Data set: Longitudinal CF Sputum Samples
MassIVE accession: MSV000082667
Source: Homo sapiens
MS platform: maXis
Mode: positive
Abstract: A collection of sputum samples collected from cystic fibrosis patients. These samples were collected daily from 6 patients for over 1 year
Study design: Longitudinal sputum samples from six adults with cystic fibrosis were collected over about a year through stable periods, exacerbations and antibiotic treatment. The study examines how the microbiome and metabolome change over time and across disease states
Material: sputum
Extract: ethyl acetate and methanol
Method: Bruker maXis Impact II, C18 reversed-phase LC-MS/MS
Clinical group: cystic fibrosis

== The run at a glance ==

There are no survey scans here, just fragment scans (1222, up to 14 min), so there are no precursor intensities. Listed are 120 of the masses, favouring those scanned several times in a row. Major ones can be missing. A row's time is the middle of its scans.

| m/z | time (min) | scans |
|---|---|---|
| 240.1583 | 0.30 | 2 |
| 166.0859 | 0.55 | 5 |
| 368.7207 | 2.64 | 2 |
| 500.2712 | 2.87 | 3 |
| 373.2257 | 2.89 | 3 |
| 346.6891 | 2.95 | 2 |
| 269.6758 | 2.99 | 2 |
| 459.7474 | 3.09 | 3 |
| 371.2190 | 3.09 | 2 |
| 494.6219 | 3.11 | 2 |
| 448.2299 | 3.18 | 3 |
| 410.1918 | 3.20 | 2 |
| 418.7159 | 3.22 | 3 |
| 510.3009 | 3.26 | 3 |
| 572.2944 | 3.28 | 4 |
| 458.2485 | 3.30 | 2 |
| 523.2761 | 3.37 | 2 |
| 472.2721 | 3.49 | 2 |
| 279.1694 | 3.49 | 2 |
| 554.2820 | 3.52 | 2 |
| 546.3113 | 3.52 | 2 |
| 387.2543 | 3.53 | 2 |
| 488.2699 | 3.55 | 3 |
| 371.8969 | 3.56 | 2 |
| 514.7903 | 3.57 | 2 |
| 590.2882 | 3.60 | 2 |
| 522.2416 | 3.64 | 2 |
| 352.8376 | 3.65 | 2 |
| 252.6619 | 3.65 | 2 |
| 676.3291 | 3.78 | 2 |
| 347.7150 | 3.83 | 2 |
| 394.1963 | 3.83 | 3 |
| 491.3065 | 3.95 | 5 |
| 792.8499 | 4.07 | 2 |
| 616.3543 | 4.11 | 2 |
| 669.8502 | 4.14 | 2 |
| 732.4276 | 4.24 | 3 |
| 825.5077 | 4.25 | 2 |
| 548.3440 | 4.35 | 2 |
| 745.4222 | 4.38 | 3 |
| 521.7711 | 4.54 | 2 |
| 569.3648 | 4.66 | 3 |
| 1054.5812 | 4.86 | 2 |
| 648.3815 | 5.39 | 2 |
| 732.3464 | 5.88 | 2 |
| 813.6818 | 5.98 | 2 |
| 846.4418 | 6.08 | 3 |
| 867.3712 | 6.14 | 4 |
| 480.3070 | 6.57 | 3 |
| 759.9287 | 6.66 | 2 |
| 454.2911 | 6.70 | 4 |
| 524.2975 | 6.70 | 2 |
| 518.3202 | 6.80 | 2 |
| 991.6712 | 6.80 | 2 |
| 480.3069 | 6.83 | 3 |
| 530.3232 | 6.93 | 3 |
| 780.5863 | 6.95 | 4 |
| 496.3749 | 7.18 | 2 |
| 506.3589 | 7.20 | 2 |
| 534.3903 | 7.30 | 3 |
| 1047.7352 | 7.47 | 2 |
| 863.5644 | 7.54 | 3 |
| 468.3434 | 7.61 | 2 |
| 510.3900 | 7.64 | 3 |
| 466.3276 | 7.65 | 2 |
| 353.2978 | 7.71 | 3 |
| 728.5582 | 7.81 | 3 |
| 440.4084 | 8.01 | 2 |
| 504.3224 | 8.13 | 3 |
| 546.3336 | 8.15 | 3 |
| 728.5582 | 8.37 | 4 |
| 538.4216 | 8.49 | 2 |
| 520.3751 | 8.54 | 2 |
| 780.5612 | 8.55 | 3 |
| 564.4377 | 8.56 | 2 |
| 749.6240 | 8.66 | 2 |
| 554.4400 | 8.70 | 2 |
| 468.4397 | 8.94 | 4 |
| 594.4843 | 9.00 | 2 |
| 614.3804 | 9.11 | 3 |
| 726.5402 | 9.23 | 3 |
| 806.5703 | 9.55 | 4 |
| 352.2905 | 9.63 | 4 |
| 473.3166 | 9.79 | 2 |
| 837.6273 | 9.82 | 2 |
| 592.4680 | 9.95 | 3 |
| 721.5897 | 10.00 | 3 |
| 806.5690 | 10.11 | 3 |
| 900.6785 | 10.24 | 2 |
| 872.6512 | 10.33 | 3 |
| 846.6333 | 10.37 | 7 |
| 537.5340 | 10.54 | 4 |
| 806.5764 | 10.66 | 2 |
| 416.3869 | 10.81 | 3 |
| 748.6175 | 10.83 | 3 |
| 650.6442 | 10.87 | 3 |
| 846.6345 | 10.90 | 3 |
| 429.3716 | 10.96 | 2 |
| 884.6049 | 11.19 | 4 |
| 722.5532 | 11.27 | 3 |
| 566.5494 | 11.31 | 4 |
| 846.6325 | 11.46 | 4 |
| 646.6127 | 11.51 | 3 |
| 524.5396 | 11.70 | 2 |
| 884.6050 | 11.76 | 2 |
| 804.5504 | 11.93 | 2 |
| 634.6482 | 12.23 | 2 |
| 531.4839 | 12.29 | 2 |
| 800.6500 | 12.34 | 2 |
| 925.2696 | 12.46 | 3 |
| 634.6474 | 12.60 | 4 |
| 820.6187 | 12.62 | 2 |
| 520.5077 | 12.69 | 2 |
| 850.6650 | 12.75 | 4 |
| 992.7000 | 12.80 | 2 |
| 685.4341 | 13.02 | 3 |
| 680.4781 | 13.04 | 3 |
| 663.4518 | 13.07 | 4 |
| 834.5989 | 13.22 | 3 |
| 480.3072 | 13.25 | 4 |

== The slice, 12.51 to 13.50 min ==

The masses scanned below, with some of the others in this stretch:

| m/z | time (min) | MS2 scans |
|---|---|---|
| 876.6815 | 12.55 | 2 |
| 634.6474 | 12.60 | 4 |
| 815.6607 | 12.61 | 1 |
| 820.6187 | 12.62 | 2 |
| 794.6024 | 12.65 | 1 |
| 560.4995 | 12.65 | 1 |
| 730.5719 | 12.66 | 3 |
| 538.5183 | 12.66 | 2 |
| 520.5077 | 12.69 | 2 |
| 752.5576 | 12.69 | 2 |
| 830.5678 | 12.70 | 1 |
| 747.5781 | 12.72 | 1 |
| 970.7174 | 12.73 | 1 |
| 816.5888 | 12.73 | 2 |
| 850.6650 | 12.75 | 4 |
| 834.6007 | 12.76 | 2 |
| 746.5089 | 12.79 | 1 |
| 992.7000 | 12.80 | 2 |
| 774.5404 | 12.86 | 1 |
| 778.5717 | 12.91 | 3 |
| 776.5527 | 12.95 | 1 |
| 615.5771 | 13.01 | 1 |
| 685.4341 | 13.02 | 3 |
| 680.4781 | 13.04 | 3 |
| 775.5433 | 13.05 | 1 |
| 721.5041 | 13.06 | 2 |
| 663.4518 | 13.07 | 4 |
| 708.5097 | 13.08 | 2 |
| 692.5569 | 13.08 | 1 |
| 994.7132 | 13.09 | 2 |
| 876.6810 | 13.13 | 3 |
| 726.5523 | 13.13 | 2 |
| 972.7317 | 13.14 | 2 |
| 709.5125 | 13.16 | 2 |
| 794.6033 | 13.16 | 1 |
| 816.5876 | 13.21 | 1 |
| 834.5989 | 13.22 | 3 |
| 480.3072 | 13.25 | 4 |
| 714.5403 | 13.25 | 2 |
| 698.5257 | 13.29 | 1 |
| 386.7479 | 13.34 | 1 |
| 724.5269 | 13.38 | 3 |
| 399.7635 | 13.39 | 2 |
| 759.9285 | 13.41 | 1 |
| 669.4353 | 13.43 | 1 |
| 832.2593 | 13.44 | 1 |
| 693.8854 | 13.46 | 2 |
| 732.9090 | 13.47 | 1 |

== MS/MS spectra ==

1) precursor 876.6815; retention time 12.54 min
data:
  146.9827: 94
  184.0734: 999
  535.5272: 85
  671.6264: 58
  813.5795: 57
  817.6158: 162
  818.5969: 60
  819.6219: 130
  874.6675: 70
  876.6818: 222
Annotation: Probably PC O-44:6, C52H94NO7P, as [M+H]+.
Peak formulas, by exact mass: m/z 876.6818 C52H95NO7P+ precursor | m/z 819.6219 C49H88O7P+ (loss of C3H7N)

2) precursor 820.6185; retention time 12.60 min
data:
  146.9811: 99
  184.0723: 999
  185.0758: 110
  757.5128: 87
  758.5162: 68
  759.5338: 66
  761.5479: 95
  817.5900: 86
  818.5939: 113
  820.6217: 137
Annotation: Probably PC O-40:6, C48H86NO7P, as [M+H]+. This scan alone may not settle the call.
Peak formulas, by exact mass: m/z 820.6217 C48H87NO7P+ precursor | m/z 761.5479 C45H78O7P+ (loss of C3H9N)

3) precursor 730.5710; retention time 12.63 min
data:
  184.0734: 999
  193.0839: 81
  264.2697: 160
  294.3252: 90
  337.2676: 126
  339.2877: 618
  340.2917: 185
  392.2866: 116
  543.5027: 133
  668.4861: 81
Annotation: Ion formula probably C41H81NO7P+. Likely class: Glycerophospholipids. This scan alone may not settle the call.
Peak formulas, by exact mass: m/z 339.2877 C21H39O3+

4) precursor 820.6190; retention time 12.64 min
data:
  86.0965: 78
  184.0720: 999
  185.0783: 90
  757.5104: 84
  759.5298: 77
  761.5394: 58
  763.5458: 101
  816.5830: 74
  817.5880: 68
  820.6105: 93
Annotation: Level 3: PC O-40:6 | C48H86NO7P | [M+H]+.
Peak formulas, by exact mass: m/z 820.6105 C48H87NO7P+ precursor | m/z 763.5458 C44H78NO7P+• | m/z 86.0965 C5H12N+

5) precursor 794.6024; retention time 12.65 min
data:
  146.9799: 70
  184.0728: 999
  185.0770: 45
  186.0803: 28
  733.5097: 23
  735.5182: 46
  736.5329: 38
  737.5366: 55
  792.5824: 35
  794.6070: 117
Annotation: A weak lead: PC O-38:5, C46H84NO7P, [M+H]+. This scan alone may not settle the call.

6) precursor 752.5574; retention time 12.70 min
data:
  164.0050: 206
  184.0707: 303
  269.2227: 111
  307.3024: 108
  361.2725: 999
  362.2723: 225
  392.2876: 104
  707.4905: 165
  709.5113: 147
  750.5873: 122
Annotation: The ion is C43H79NO7P+.
Peak formulas, by exact mass: m/z 709.5113 C41H74O7P+ (loss of C2H5N) | m/z 361.2725 C23H37O3+

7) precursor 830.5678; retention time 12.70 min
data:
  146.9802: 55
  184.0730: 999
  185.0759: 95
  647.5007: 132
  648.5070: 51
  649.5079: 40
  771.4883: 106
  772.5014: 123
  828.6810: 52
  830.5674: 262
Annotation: Likely formula C48H80NO8P ([M+H]+, ion C48H81NO8P+). Likely class: Glycerophospholipids.
Peak formulas, by exact mass: m/z 830.5674 C48H81NO8P+ precursor | m/z 772.5014 C45H73O8P+•

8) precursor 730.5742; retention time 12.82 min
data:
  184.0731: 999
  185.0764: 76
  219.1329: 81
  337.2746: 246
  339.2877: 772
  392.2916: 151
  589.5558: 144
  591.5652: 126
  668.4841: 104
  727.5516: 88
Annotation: Ion formula probably C41H81NO7P+. Likely class: Glycerophospholipids.
Peak formulas, by exact mass: m/z 589.5558 C39H73O3+ | m/z 392.2916 C20H43NO4P+ | m/z 339.2877 C21H39O3+

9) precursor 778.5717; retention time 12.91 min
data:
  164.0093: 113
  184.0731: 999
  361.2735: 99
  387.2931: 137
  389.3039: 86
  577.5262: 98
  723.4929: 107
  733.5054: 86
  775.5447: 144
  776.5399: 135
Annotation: Ion formula probably C45H81NO7P+.
Peak formulas, by exact mass: m/z 389.3039 C25H41O3+ | m/z 361.2735 C23H37O3+ | m/z 164.0093 C4H7NO4P+

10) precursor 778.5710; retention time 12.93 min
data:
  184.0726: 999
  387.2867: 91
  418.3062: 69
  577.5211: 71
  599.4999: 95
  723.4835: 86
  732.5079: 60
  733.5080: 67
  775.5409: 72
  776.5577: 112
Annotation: Ion formula probably C45H81NO7P+. Likely class: Glycerophospholipids.
Peak formulas, by exact mass: m/z 599.4999 C39H67O4+ | m/z 418.3062 C22H45NO4P+ | m/z 387.2867 C25H39O3+

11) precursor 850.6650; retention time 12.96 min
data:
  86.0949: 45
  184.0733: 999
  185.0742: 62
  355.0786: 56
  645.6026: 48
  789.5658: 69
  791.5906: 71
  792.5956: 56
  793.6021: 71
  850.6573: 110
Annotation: Probably PC O-42:5, C50H92NO7P, as [M+H]+.
Peak formulas, by exact mass: m/z 850.6573 C50H93NO7P+ precursor | m/z 791.5906 C47H84O7P+ (loss of C3H9N)

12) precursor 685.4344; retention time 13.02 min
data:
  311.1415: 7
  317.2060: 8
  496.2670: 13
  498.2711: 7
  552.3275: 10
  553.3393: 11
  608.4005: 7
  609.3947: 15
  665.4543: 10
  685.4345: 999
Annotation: Ion formula probably C42H63NaO4P+. This ion alone may not settle the call.

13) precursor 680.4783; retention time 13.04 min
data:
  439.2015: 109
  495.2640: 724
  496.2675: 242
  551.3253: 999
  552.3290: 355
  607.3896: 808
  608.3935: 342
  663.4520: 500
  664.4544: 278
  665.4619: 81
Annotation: Tentatively Tris(2,4-di-tert-butylphenyl)phosphate, CC(C)(C)c1ccc(OP(=O)(Oc2ccc(C(C)(C)C)cc2C(C)(C)C)Oc2ccc(C(C)(C)C)cc2C(C)(C)C)c(C(C)(C)C)c1 (C42H63O4P, [M+NH4]+). Likely class: Organic phosphoric acids and derivatives.
Peak formulas, by exact mass: m/z 663.4520 C42H64O4P+ (loss of NH3) | m/z 607.3896 C38H56O4P+ (loss of C4H11N) | m/z 551.3253 C34H48O4P+ | m/z 495.2640 C30H40O4P+ | m/z 439.2015 C26H32O4P+
Possible structures for C42H63O4P [M+NH4]+ (probability): Tris(2,4-di-tert-butylphenyl)phosphate, CC(C)(C)c1ccc(OP(=O)(Oc2ccc(C(C)(C)C)cc2C(C)(C)C)Oc2ccc(C(C)(C)C)cc2C(C)(C)C)c(C(C)(C)C)c1, p=0.63 | none of these, p=0.37

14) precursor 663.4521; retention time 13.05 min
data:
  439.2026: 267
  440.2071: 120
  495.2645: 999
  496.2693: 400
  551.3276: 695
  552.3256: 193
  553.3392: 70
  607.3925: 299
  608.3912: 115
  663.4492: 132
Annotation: Appears at about the same time as scan 13, and the two masses fit one molecule, C42H63O4P, as [M+NH4]+ there and [M+H]+ here. Tentatively Tris(2,4-di-tert-butylphenyl)phosphate, CC(C)(C)c1ccc(OP(=O)(Oc2ccc(C(C)(C)C)cc2C(C)(C)C)Oc2ccc(C(C)(C)C)cc2C(C)(C)C)c(C(C)(C)C)c1 (C42H63O4P, [M+H]+). Likely class: Organic phosphoric acids and derivatives.
Peak formulas, by exact mass: m/z 663.4492 C42H64O4P+ precursor | m/z 551.3276 C34H48O4P+ | m/z 495.2645 C30H40O4P+ | m/z 439.2026 C26H32O4P+
Possible structures for C42H63O4P [M+H]+ (probability): Tris(2,4-di-tert-butylphenyl)phosphate, CC(C)(C)c1ccc(OP(=O)(Oc2ccc(C(C)(C)C)cc2C(C)(C)C)Oc2ccc(C(C)(C)C)cc2C(C)(C)C)c(C(C)(C)C)c1, p=0.61 | none of these, p=0.39

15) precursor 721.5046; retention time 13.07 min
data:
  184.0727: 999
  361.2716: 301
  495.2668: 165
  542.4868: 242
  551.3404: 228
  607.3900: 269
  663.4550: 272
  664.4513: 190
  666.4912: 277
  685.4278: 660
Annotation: Ion formula probably C44H70N2O4P+. This ion alone may not settle the call.
Peak formulas, by exact mass: m/z 663.4550 C42H64O4P+ (loss of C2H6N2) | m/z 607.3900 C38H56O4P+ | m/z 551.3404 C33H48N2O3P+ | m/z 495.2668 C30H40O4P+

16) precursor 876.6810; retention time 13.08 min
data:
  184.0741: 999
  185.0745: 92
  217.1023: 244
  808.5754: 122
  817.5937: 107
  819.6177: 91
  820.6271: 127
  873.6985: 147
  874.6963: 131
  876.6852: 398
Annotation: Ion formula probably C52H95NO7P+.

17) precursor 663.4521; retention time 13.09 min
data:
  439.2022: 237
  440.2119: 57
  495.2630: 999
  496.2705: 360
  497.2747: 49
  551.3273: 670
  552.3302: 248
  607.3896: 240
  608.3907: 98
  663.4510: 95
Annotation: Comes out with scan 13, and together they fit one molecule, C42H63O4P, as [M+NH4]+ there and [M+H]+ here. [M+H]+, C42H63O4P, CC(C)(C)c1ccc(OP(=O)(Oc2ccc(C(C)(C)C)cc2C(C)(C)C)Oc2ccc(C(C)(C)C)cc2C(C)(C)C)c(C(C)(C)C)c1, Tris(2,4-di-tert-butylphenyl)phosphate [level 2]. Class: Organic phosphoric acids and derivatives.
Peak formulas, by exact mass: m/z 663.4510 C42H64O4P+ precursor | m/z 607.3896 C38H56O4P+ (loss of C4H8) | m/z 551.3273 C34H48O4P+ | m/z 496.2705 C30H41O4P+• | m/z 495.2630 C30H40O4P+ | m/z 439.2022 C26H32O4P+

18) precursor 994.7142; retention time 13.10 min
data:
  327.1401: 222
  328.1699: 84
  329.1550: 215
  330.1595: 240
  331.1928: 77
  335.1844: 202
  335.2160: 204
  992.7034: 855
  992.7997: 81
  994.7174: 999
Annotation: The ion is C54H101NNaO13+. This ion alone may not settle the call.

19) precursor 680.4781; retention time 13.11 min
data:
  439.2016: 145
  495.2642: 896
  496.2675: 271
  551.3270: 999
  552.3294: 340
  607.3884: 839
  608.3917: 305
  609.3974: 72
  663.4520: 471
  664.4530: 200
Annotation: Elutes with scan 17, and together they fit one molecule, C42H63O4P, as [M+H]+ there and [M+NH4]+ here. Tentatively Tris(2,4-di-tert-butylphenyl)phosphate, CC(C)(C)c1ccc(OP(=O)(Oc2ccc(C(C)(C)C)cc2C(C)(C)C)Oc2ccc(C(C)(C)C)cc2C(C)(C)C)c(C(C)(C)C)c1 (C42H63O4P, [M+NH4]+). Likely class: Organic phosphoric acids and derivatives.
Peak formulas, by exact mass: m/z 663.4520 C42H64O4P+ (loss of NH3) | m/z 607.3884 C38H56O4P+ (loss of C4H11N) | m/z 551.3270 C34H48O4P+ | m/z 495.2642 C30H40O4P+ | m/z 439.2016 C26H32O4P+
Possible structures for C42H63O4P [M+NH4]+ (probability): Tris(2,4-di-tert-butylphenyl)phosphate, CC(C)(C)c1ccc(OP(=O)(Oc2ccc(C(C)(C)C)cc2C(C)(C)C)Oc2ccc(C(C)(C)C)cc2C(C)(C)C)c(C(C)(C)C)c1, p=0.63 | none of these, p=0.37

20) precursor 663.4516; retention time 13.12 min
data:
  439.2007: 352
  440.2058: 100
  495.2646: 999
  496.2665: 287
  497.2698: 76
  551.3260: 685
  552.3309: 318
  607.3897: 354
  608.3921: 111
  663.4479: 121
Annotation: Comes out with scan 13, and the two masses fit one molecule, C42H63O4P, as [M+NH4]+ there and [M+H]+ here. Putatively Tris(2,4-di-tert-butylphenyl)phosphate (C42H63O4P, [M+H]+): CC(C)(C)c1ccc(OP(=O)(Oc2ccc(C(C)(C)C)cc2C(C)(C)C)Oc2ccc(C(C)(C)C)cc2C(C)(C)C)c(C(C)(C)C)c1. Belongs to Organic phosphoric acids and derivatives.
Peak formulas, by exact mass: m/z 663.4479 C42H64O4P+ precursor | m/z 607.3897 C38H56O4P+ (loss of C4H8) | m/z 551.3260 C34H48O4P+ | m/z 495.2646 C30H40O4P+ | m/z 439.2007 C26H32O4P+

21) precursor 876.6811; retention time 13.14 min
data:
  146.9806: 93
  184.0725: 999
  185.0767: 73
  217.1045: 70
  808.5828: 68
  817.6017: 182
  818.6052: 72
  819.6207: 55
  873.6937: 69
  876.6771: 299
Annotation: A weak lead: PC O-44:6, C52H94NO7P, [M+H]+. This scan alone may not settle the call.
Peak formulas, by exact mass: m/z 876.6771 C52H95NO7P+ precursor | m/z 819.6207 C49H88O7P+ (loss of C3H7N)

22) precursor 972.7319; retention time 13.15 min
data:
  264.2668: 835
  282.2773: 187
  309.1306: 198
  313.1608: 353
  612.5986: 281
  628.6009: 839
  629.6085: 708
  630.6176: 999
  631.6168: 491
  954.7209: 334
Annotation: Likely formula C54H101NO13 ([M+H]+, ion C54H102NO13+). Likely class: Sphingolipids.
Peak formulas, by exact mass: m/z 954.7209 C54H100NO12+ (loss of H2O) | m/z 630.6176 C42H80NO2+ | m/z 628.6009 C42H78NO2+ | m/z 282.2773 C18H36NO+ | m/z 264.2668 C18H34N+

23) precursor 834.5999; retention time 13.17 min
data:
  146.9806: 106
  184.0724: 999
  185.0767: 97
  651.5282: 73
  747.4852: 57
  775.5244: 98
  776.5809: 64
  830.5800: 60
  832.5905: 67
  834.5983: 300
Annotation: Probably PC 40:6, C48H84NO8P, as [M+H]+.
Peak formulas, by exact mass: m/z 834.5983 C48H85NO8P+ precursor | m/z 775.5244 C45H76O8P+ (loss of C3H9N) | m/z 651.5282 C36H76O7P+

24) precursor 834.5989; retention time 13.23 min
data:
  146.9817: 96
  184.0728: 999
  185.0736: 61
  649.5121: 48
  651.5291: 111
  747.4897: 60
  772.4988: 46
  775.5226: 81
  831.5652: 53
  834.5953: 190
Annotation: Likely formula C48H84NO8P ([M+H]+, ion C48H85NO8P+). Likely class: Glycerophospholipids. This scan alone may not settle the call.
Peak formulas, by exact mass: m/z 834.5953 C48H85NO8P+ precursor | m/z 775.5226 C45H76O8P+ (loss of C3H9N) | m/z 651.5291 C36H76O7P+ | m/z 649.5121 C36H74O7P+

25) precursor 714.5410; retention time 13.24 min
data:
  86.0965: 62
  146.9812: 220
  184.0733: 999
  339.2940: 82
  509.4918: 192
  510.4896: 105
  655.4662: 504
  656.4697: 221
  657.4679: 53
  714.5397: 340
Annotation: Ion formula probably C38H78NNaO7P+. Likely class: Glycerophospholipids.
Peak formulas, by exact mass: m/z 714.5397 C38H78NNaO7P+ precursor | m/z 655.4662 C35H69NaO7P+ (loss of C3H9N) | m/z 509.4918 C33H65O3+ | m/z 146.9812 C2H5NaO4P+ | m/z 86.0965 C5H12N+

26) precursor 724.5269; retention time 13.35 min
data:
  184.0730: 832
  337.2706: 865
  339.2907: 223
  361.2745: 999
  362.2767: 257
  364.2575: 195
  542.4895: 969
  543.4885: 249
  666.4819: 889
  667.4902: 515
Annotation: Ion formula probably C41H75NO7P+. Likely class: Glycerophospholipids.
Peak formulas, by exact mass: m/z 667.4902 C38H70NO6P+• | m/z 666.4819 C38H69NO6P+ (loss of C3H6O) | m/z 339.2907 C24H37N+•

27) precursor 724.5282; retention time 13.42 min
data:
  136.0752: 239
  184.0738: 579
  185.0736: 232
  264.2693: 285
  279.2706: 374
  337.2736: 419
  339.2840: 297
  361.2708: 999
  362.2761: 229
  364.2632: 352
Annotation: The ion is C41H75NO7P+. This scan alone may not settle the call.

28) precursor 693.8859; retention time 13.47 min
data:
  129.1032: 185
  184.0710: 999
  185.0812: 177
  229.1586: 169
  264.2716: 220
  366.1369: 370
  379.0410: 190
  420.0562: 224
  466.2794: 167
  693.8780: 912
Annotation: No confident formula. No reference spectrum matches.

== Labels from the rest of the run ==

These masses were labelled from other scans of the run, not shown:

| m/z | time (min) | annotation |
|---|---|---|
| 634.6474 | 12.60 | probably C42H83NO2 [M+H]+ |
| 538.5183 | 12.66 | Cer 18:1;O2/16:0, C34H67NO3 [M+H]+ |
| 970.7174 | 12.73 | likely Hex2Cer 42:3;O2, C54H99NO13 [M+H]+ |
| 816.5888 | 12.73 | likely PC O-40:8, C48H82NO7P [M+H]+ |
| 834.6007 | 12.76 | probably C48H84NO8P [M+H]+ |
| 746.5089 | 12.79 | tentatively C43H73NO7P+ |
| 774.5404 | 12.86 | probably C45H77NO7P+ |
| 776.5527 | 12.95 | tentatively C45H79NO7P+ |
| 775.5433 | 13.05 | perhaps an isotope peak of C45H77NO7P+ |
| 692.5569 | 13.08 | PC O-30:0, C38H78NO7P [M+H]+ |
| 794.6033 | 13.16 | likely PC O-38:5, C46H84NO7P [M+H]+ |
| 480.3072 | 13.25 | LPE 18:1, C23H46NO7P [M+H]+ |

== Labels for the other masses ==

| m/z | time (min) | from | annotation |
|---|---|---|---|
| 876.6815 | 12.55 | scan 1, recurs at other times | likely PC O-44:6, C52H94NO7P [M+H]+ (perhaps background, or a peak's tail) |
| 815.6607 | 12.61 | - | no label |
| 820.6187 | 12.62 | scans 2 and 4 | likely PC O-40:6, C48H86NO7P [M+H]+ |
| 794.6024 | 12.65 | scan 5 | tentatively PC O-38:5, C46H84NO7P [M+H]+ |
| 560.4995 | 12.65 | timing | probably [M+Na]+ of the molecule that gives 538.5183 (Cer 18:1;O2/16:0) |
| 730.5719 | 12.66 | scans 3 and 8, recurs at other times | tentatively C41H81NO7P+ (perhaps background, or a peak's tail) |
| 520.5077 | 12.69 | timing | probably [M+H-H2O]+ of the molecule that gives 538.5183 (Cer 18:1;O2/16:0) |
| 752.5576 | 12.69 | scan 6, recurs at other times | C43H79NO7P+ (perhaps background, or a peak's tail) |
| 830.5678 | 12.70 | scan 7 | probably C48H80NO8P [M+H]+ |
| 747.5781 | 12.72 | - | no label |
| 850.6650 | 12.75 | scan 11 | likely PC O-42:5, C50H92NO7P [M+H]+ |
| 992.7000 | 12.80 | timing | probably [M+Na]+ of the molecule that gives 970.7174 (likely Hex2Cer 42:3;O2) |
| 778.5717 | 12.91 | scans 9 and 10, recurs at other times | tentatively C45H81NO7P+ (perhaps background, or a peak's tail) |
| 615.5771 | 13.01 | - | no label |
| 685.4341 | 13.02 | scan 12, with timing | probably [M+Na]+ of the molecule that gives 663.4518 (putatively Tris(2,4-di-tert-butylphenyl)phosphate), usually a lab contaminant |
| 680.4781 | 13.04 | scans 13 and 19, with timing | probably [M+NH4]+ of the molecule that gives 663.4518 (putatively Tris(2,4-di-tert-butylphenyl)phosphate), usually a lab contaminant |
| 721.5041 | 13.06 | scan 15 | tentatively C44H70N2O4P+ |
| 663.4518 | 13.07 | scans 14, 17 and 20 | putatively Tris(2,4-di-tert-butylphenyl)phosphate, C42H63O4P [M+H]+, usually a lab contaminant |
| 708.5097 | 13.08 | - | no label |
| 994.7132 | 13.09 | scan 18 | probably C54H101NNaO13+ |
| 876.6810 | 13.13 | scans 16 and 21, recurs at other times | tentatively PC O-44:6, C52H94NO7P [M+H]+ (perhaps background, or a peak's tail) |
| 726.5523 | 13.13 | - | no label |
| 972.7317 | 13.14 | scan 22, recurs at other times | probably C54H101NO13 [M+H]+ (perhaps background, or a peak's tail) |
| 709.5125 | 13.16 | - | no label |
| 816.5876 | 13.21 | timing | probably [M+Na]+ of the molecule that gives 794.6033 (likely PC O-38:5) |
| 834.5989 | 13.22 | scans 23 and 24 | likely PC 40:6, C48H84NO8P [M+H]+ |
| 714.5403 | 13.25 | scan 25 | tentatively C38H78NNaO7P+ |
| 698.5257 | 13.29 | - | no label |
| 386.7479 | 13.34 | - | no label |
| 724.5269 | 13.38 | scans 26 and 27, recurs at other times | tentatively C41H75NO7P+ (perhaps background, or a peak's tail) |
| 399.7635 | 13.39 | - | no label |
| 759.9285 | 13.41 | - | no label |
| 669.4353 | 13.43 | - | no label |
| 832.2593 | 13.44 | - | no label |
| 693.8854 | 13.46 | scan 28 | no label |
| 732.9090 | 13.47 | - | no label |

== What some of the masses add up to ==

- At 12.66 min, 3 masses probably come from one molecule, Cer 18:1;O2/16:0 (C34H67NO3): 538.5183 [M+H]+, 560.4995 [M+Na]+ and 520.5077 [M+H-H2O]+.
- At 12.73 min, 2 masses probably come from one molecule, likely Hex2Cer 42:3;O2 (C54H99NO13): 970.7174 [M+H]+ and 992.7000 [M+Na]+.
- At 13.07 min, 3 masses probably come from one molecule, putatively Tris(2,4-di-tert-butylphenyl)phosphate (C42H63O4P), usually a lab contaminant: 663.4518 [M+H]+, 685.4341 [M+Na]+ and 680.4781 [M+NH4]+.
- At 13.16 min, 2 masses probably come from one molecule, likely PC O-38:5 (C46H84NO7P): 794.6033 [M+H]+ and 816.5876 [M+Na]+.